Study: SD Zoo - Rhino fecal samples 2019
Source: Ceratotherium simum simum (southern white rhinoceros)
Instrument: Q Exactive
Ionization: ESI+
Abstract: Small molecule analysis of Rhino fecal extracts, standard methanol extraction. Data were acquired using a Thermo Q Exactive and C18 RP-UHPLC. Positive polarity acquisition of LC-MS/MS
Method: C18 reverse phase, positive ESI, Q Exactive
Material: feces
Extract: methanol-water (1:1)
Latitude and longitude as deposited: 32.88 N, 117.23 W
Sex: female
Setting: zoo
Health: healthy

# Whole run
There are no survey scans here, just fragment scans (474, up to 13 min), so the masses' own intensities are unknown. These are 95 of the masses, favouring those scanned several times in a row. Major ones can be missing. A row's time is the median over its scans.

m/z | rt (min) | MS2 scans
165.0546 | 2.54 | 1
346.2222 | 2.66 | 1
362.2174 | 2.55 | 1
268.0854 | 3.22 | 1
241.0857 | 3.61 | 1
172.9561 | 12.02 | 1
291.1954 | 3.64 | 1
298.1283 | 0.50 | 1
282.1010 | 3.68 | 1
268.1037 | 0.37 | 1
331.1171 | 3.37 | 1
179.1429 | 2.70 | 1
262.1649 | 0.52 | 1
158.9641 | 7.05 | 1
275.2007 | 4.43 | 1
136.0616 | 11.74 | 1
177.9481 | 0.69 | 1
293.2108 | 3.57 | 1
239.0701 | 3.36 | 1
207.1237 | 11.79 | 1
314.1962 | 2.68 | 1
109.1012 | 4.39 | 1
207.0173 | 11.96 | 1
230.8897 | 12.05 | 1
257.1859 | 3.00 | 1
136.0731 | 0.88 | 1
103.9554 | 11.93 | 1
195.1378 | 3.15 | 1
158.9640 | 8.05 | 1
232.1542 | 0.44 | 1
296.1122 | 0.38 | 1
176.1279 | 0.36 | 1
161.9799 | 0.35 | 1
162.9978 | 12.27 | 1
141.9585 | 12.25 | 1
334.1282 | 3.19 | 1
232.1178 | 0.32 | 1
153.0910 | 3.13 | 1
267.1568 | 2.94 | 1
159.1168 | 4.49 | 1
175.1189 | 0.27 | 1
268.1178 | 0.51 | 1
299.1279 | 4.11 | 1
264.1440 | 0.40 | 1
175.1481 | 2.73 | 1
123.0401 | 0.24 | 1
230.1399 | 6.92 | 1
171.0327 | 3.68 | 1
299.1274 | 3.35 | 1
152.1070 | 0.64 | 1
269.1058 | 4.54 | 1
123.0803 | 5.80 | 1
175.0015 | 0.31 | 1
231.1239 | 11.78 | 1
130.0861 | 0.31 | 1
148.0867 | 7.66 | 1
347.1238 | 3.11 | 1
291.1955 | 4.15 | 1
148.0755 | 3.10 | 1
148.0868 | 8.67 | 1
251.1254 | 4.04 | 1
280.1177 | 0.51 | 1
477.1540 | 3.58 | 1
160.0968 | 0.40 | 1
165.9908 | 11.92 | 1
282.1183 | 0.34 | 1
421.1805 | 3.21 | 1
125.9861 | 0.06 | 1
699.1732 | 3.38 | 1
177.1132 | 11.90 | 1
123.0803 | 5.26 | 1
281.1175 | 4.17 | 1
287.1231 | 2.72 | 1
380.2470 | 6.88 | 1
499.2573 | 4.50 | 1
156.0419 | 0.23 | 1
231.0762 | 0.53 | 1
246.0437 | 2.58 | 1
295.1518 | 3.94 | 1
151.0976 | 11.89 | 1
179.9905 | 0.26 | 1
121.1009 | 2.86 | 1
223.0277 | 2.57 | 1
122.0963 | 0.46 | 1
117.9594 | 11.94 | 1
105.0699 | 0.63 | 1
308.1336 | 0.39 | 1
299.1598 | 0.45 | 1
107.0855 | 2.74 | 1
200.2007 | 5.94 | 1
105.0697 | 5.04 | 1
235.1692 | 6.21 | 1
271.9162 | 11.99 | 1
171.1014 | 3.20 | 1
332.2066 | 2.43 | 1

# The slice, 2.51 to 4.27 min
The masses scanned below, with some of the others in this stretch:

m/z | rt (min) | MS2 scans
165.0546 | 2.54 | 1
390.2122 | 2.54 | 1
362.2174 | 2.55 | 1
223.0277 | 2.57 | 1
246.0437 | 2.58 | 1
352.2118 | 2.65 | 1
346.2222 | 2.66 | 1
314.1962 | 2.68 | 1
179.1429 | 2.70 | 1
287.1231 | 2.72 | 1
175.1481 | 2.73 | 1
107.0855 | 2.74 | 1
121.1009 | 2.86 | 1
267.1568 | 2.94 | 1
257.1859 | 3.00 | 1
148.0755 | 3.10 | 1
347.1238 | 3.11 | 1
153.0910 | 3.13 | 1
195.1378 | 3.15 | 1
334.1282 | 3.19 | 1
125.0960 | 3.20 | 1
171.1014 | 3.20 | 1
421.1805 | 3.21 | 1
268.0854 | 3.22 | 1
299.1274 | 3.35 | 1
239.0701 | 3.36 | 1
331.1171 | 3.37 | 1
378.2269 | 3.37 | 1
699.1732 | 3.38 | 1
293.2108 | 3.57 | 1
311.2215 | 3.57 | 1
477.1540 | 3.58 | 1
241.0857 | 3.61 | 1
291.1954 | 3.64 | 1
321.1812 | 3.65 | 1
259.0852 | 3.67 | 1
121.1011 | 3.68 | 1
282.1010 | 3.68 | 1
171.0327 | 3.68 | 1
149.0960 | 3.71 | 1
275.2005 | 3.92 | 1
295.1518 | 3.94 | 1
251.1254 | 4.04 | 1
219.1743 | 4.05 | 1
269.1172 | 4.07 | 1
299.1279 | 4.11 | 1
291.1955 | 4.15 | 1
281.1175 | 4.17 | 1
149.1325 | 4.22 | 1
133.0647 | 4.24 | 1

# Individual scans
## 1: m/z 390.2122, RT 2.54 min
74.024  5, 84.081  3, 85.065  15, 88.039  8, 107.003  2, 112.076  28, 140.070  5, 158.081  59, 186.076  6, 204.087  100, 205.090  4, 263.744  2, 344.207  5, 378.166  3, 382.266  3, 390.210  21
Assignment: Ion formula C18H32NO8+; adduct and structure open. Estimated probability 0.99. Likely class: Carboxylic acids and derivatives.
Peak assignments:
- 74.024 C2H4NO2+
- 85.065 C5H9O+
- 88.039 C3H6NO2+
- 112.076 C6H10NO+
- 140.070 C7H10NO2+
- 158.081 C7H12NO3+
- 186.076 C8H12NO4+
- 204.087 C8H14NO5+
- 344.207 C17H30NO6+ (CH2O2 lost)
- 390.210 precursor

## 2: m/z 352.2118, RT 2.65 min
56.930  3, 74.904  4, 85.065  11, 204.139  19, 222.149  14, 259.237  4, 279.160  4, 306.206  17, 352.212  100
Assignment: Ion C19H30NO5+, likely [M+H]+ of C19H29NO5; structure open. Estimated probability 0.71.
Peak assignments:
- 85.065 C5H9O+
- 204.139 C13H18NO+
- 222.149 C13H20NO2+
- 279.160 C16H23O4+ (C3H7NO lost)
- 306.206 C18H28NO3+ (CH2O2 lost)
- 352.212 precursor

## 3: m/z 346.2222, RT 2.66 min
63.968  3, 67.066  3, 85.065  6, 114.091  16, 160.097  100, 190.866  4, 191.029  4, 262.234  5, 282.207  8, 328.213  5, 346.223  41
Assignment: Tentative composition C17H32NO6+. Another ion of the same compound would help confirm this. Estimated probability 0.69.
Peak assignments:
- 85.065 C5H9O+
- 114.091 C6H12NO+
- 160.097 C7H14NO3+
- 282.207 C16H28NO3+ (CH2O2 + H2O lost)
- 346.223 precursor

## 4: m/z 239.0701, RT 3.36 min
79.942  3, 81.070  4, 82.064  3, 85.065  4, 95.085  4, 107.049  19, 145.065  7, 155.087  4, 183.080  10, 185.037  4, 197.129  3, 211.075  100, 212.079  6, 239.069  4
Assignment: Ion formula C15H11O3+; adduct and structure open. Estimated probability 1.00.
Peak assignments:
- 107.049 C7H7O+
- 183.080 C13H11O+ (C2O2 lost)
- 211.075 C14H11O2+ (CO lost)
- 239.069 precursor

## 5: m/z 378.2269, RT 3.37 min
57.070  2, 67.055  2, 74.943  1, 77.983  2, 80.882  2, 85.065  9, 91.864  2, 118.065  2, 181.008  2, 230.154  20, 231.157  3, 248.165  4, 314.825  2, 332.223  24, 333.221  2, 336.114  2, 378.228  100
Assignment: Ion formula C21H32NO5+; adduct and structure open. Estimated probability 0.99.
Peak assignments:
- 57.070 C4H9+
- 67.055 C5H7+
- 85.065 C5H9O+
- 118.065 C8H8N+
- 230.154 C15H20NO+
- 248.165 C15H22NO2+
- 332.223 C20H30NO3+ (CH2O2 lost)
- 378.228 precursor

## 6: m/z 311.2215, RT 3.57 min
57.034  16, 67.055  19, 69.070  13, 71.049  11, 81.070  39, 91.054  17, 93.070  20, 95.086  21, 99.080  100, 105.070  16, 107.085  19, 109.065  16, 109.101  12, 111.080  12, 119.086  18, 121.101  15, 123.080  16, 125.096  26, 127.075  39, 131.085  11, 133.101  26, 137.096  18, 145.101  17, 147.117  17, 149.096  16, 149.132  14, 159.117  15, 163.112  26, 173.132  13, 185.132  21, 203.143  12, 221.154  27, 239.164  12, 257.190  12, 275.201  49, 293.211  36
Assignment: Ion formula C18H31O4+; adduct and structure open. Estimated probability 1.00.
Peak assignments:
- 57.034 C3H5O+
- 67.055 C5H7+
- 69.070 C5H9+
- 71.049 C4H7O+
- 81.070 C6H9+
- 91.054 C7H7+
- 93.070 C7H9+
- 95.086 C7H11+
- 99.080 C6H11O+
- 105.070 C8H9+
- 107.085 C8H11+
- 109.065 C7H9O+
- 109.101 C8H13+
- 111.080 C7H11O+
- 119.086 C9H11+
- 121.101 C9H13+
- 123.080 C8H11O+
- 125.096 C8H13O+
- 127.075 C7H11O2+
- 131.085 C10H11+
- 133.101 C10H13+
- 137.096 C9H13O+
- 145.101 C11H13+
- 147.117 C11H15+
- 149.096 C10H13O+
- 149.132 C11H17+
- 159.117 C12H15+
- 163.112 C11H15O+
- 221.154 C14H21O2+ (C4H10O2 lost)
- 239.164 C14H23O3+ (C4H8O lost)
- 257.190 C18H25O+ (3 H2O lost)
- 275.201 C18H27O2+ (2 H2O lost)
- 293.211 C18H29O3+ (H2O lost)

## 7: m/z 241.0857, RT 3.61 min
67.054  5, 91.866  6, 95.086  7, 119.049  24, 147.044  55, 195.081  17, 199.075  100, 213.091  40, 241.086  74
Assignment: Ion C15H13O3+, likely [M+H]+ of C15H12O3; structure open. Estimated probability 0.77.
Ranked candidates for C15H12O3 [M+H]+:
- 2,3-bis(4-hydroxyphenyl)prop-2-enal, O=CC(=Cc1ccc(O)cc1)c1ccc(O)cc1: 0.06
- 3,3-bis(4-hydroxyphenyl)prop-2-enal, O=CC=C(c1ccc(O)cc1)c1ccc(O)cc1: 0.03
- 3-(4-hydroxyphenyl)-1H-isochromen-7-ol, Oc1ccc(C2=Cc3ccc(O)cc3CO2)cc1: 0.03
- none of these: 0.88
Peak assignments:
- 67.054 C5H7+
- 119.049 C8H7O+
- 147.044 C9H7O2+ (C6H6O lost)
- 195.081 C14H11O+ (CH2O2 lost)
- 199.075 C13H11O2+ (C2H2O lost)
- 213.091 C14H13O2+ (CO lost)
- 241.086 precursor

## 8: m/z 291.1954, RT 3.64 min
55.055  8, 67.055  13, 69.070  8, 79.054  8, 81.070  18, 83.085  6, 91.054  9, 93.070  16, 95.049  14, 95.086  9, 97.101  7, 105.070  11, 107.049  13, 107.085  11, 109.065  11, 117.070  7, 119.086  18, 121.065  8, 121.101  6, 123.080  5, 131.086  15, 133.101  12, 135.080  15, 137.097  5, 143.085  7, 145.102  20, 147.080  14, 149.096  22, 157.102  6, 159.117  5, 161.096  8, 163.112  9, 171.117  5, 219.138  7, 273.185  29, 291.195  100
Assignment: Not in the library, but it fragments like FA 18:4;O offset by -2.0157 = -H2. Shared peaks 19, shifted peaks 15. Likely C18H26O3, observed as [M+H]+. Reads as two fewer hydrogens (one more ring or double bond). The formula is firmer than the structure.
Peak assignments:
- 55.055 C4H7+
- 67.055 C5H7+
- 69.070 C5H9+
- 79.054 C6H7+
- 81.070 C6H9+
- 83.085 C6H11+
- 91.054 C7H7+
- 93.070 C7H9+
- 95.049 C6H7O+
- 95.086 C7H11+
- 97.101 C7H13+
- 105.070 C8H9+
- 107.049 C7H7O+
- 107.085 C8H11+
- 109.065 C7H9O+
- 117.070 C9H9+
- 119.086 C9H11+
- 121.065 C8H9O+
- 121.101 C9H13+
- 123.080 C8H11O+
- 131.086 C10H11+
- 133.101 C10H13+
- 135.080 C9H11O+
- 137.097 C9H13O+
- 143.085 C11H11+
- 145.102 C11H13+
- 147.080 C10H11O+
- 149.096 C10H13O+
- 157.102 C12H13+
- 159.117 C12H15+
- 161.096 C11H13O+
- 163.112 C11H15O+
- 171.117 C13H15+
- 273.185 C18H25O2+ (H2O lost)
- 291.195 precursor

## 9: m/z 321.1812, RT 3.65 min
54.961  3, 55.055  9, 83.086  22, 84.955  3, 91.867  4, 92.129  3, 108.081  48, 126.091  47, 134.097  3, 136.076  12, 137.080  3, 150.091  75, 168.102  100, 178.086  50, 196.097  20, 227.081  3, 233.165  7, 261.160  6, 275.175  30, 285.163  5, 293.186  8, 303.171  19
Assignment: Ion C17H25N2O4+, likely [M+H]+ of C17H24N2O4; structure open. Estimated probability 0.92.
Peak assignments:
- 55.055 C4H7+
- 83.086 C6H11+
- 108.081 C7H10N+
- 126.091 C7H12NO+
- 136.076 C8H10NO+
- 150.091 C9H12NO+
- 168.102 C9H14NO2+
- 178.086 C10H12NO2+
- 196.097 C10H14NO3+
- 233.165 C14H21N2O+ (C3H4O3 lost)
- 261.160 C15H21N2O2+ (C2H4O2 lost)
- 275.175 C16H23N2O2+ (CH2O2 lost)
- 293.186 C16H25N2O3+ (CO lost)
- 303.171 C17H23N2O3+ (H2O lost)

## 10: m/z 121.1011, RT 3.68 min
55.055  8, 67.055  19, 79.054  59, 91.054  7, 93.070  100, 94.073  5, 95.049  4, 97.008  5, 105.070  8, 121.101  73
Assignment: Ion formula C9H13+; adduct and structure open. Estimated probability 1.00.
Peak assignments:
- 55.055 C4H7+ (C5H6 lost)
- 67.055 C5H7+ (C4H6 lost)
- 79.054 C6H7+ (C3H6 lost)
- 91.054 C7H7+ (C2H6 lost)
- 93.070 C7H9+ (C2H4 lost)
- 105.070 C8H9+ (CH4 lost)
- 121.101 precursor

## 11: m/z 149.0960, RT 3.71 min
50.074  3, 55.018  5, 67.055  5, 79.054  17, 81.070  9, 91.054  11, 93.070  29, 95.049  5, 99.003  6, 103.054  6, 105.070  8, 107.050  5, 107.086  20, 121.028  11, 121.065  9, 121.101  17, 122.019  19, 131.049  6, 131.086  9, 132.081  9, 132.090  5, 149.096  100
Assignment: Ion formula C10H13O+; adduct and structure open. Estimated probability 1.00.
Peak assignments:
- 55.018 C3H3O+ (C7H10 lost)
- 67.055 C5H7+ (C5H6O lost)
- 79.054 C6H7+ (C4H6O lost)
- 81.070 C6H9+ (C4H4O lost)
- 91.054 C7H7+ (C3H6O lost)
- 93.070 C7H9+ (C3H4O lost)
- 95.049 C6H7O+ (C4H6 lost)
- 103.054 C8H7+ (C2H6O lost)
- 105.070 C8H9+ (C2H4O lost)
- 107.050 C7H7O+ (C3H6 lost)
- 107.086 C8H11+ (C2H2O lost)
- 121.065 C8H9O+ (C2H4 lost)
- 121.101 C9H13+ (CO lost)
- 131.086 C10H11+ (H2O lost)
- 149.096 precursor

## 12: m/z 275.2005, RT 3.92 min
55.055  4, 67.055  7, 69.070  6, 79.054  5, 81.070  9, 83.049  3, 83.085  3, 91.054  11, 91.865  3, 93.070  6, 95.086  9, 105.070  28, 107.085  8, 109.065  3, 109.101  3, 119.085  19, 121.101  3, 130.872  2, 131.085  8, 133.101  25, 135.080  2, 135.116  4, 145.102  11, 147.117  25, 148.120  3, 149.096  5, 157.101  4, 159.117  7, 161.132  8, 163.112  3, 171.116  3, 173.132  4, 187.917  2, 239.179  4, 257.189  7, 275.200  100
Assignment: Ion formula C18H27O2+; adduct and structure open. Estimated probability 1.00. Likely class: Fatty Acyls.
Peak assignments:
- 55.055 C4H7+
- 67.055 C5H7+
- 69.070 C5H9+
- 79.054 C6H7+
- 81.070 C6H9+
- 83.049 C5H7O+
- 83.085 C6H11+
- 91.054 C7H7+
- 93.070 C7H9+
- 95.086 C7H11+
- 105.070 C8H9+
- 107.085 C8H11+
- 109.065 C7H9O+
- 109.101 C8H13+
- 119.085 C9H11+
- 121.101 C9H13+
- 131.085 C10H11+
- 133.101 C10H13+
- 135.080 C9H11O+
- 135.116 C10H15+
- 145.102 C11H13+
- 147.117 C11H15+
- 149.096 C10H13O+
- 157.101 C12H13+
- 159.117 C12H15+
- 161.132 C12H17+
- 163.112 C11H15O+
- 171.116 C13H15+
- 173.132 C13H17+
- 239.179 C18H23+ (2 H2O lost)
- 257.189 C18H25O+ (H2O lost)
- 275.200 precursor

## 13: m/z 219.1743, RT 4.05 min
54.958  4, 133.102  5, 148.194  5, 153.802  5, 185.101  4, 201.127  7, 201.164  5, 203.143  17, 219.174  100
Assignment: Ion formula C15H23O+; adduct and structure open. Estimated probability 0.94.
Ranked candidates for C15H22O [M+H]+:
- 3-methyl-4-(8-tricyclo[5.2.1.02,6]dec-4-enyl)but-3-en-2-ol, CC(=CC1CC2CC1C1C=CCC21)C(C)O: 0.10
- pentacyclo[6.5.1.13,6.02,7.09,13]pentadecan-1-ol, OC12CC(C3CCCC31)C1C3CCC(C3)C12: 0.07
- 3-methyl-4-(8-tricyclo[5.2.1.02,6]dec-3-enyl)but-3-en-2-ol, CC(=CC1CC2CC1C1CC=CC21)C(C)O: 0.07
- none of these: 0.76
Peak assignments:
- 133.102 C10H13+ (C5H10O lost)
- 201.164 C15H21+ (H2O lost)
- 203.143 C14H19O+ (CH4 lost)
- 219.174 precursor

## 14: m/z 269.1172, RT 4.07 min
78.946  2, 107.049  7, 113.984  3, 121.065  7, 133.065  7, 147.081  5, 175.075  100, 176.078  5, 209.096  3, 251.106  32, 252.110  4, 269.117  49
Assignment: Ion formula C17H17O3+; adduct and structure open. Estimated probability 1.00.
Peak assignments:
- 107.049 C7H7O+
- 121.065 C8H9O+
- 133.065 C9H9O+
- 147.081 C10H11O+
- 175.075 C11H11O2+ (C6H6O lost)
- 251.106 C17H15O2+ (H2O lost)
- 269.117 precursor

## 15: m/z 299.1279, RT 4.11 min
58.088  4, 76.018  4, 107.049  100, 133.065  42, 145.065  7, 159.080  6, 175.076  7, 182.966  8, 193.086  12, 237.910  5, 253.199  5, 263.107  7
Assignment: Ion C18H19O4+, likely [M+H]+ of C18H18O4; structure open. Estimated probability 0.98. Likely class: Furanoid lignans.
Peak assignments:
- 107.049 C7H7O+
- 133.065 C9H9O+
- 145.065 C10H9O+
- 159.080 C11H11O+
- 175.076 C11H11O2+
- 193.086 C11H13O3+
- 263.107 C18H15O2+ (2 H2O lost)

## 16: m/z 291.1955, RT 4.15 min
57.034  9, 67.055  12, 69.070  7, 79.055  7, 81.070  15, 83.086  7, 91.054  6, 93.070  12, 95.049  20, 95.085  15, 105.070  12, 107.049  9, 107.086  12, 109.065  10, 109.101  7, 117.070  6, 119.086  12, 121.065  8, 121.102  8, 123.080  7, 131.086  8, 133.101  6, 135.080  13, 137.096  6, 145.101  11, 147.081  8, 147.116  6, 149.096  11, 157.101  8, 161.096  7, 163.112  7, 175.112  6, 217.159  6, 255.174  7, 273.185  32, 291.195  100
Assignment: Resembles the [M+H-2H2O]+ spectrum of FA 18:2;O3 (m/z 293.2111); the precursor differs by -H2. (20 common, 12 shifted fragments) That gives C18H27O3+. The scaffold is a hypothesis.
Peak assignments:
- 67.055 C5H7+
- 69.070 C5H9+
- 79.055 C6H7+
- 81.070 C6H9+
- 83.086 C6H11+
- 91.054 C7H7+
- 93.070 C7H9+
- 95.049 C6H7O+
- 95.085 C7H11+
- 105.070 C8H9+
- 107.049 C7H7O+
- 107.086 C8H11+
- 109.065 C7H9O+
- 109.101 C8H13+
- 117.070 C9H9+
- 119.086 C9H11+
- 121.065 C8H9O+
- 121.102 C9H13+
- 123.080 C8H11O+
- 131.086 C10H11+
- 133.101 C10H13+
- 135.080 C9H11O+
- 137.096 C9H13O+
- 145.101 C11H13+
- 147.081 C10H11O+
- 147.116 C11H15+
- 149.096 C10H13O+
- 157.101 C12H13+
- 161.096 C11H13O+
- 163.112 C11H15O+
- 255.174 C18H23O+ (2 H2O lost)
- 273.185 C18H25O2+ (H2O lost)
- 291.195 precursor

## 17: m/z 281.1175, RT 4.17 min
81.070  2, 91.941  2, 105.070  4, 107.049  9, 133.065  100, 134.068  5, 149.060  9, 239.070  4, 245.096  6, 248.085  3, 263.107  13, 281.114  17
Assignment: Ion formula C18H17O3+; adduct and structure open. Estimated probability 0.98. Likely class: Furanoid lignans.
Peak assignments:
- 107.049 C7H7O+
- 133.065 C9H9O+
- 149.060 C9H9O2+
- 245.096 C18H13O+ (2 H2O lost)
- 263.107 C18H15O2+ (H2O lost)
- 281.114 precursor

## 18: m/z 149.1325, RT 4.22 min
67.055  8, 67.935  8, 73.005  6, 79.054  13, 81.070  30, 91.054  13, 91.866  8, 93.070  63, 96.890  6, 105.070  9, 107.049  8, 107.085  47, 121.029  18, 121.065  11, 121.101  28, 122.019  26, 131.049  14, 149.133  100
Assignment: Ion formula C11H17+; adduct and structure open. Estimated probability 1.00.
Peak assignments:
- 67.055 C5H7+ (C6H10 lost)
- 79.054 C6H7+ (C5H10 lost)
- 81.070 C6H9+ (C5H8 lost)
- 91.054 C7H7+ (C4H10 lost)
- 93.070 C7H9+ (C4H8 lost)
- 105.070 C8H9+ (C3H8 lost)
- 107.085 C8H11+ (C3H6 lost)
- 121.101 C9H13+ (C2H4 lost)
- 149.133 precursor

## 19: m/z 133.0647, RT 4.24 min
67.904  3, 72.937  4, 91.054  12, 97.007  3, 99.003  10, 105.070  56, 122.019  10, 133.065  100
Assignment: Ion formula C9H9O+; adduct and structure open. Estimated probability 1.00.
Peak assignments:
- 91.054 C7H7+ (C2H2O lost)
- 105.070 C8H9+ (CO lost)
- 133.065 precursor

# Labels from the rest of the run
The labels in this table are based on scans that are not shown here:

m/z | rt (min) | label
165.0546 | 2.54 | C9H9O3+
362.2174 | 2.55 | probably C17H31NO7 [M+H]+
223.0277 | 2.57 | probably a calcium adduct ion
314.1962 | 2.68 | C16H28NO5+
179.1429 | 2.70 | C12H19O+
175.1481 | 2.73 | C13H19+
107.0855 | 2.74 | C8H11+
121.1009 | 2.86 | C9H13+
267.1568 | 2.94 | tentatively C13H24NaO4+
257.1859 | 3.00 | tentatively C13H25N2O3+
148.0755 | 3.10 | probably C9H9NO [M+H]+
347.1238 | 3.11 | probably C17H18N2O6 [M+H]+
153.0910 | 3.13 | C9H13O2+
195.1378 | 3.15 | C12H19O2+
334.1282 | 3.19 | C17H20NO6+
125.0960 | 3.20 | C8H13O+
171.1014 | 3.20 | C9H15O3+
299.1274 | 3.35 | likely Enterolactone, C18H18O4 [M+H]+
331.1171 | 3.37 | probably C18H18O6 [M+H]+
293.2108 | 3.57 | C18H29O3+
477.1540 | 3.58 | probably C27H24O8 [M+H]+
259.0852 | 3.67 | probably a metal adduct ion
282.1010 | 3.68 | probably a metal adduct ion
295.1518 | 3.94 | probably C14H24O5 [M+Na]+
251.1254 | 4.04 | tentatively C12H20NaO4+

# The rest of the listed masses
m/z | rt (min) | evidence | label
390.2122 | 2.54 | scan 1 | C18H32NO8+
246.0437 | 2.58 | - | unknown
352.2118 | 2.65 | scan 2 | probably C19H29NO5 [M+H]+
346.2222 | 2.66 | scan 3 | tentatively C17H32NO6+
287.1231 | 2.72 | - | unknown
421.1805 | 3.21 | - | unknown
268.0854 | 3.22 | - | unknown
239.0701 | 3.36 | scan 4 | C15H11O3+
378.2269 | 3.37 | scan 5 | C21H32NO5+
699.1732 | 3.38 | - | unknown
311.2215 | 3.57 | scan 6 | C18H31O4+
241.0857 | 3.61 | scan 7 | probably C15H12O3 [M+H]+
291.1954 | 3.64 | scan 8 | probably C18H26O3 [M+H]+
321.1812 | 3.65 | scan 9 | probably C17H24N2O4 [M+H]+
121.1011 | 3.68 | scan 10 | C9H13+
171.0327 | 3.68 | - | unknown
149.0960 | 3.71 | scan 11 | C10H13O+
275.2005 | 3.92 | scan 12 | C18H27O2+
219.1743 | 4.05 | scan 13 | C15H23O+
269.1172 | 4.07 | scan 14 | C17H17O3+
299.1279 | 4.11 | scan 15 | probably C18H18O4 [M+H]+
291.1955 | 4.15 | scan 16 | C18H27O3+
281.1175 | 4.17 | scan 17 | C18H17O3+
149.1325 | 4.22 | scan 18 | C11H17+
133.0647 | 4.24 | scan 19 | C9H9O+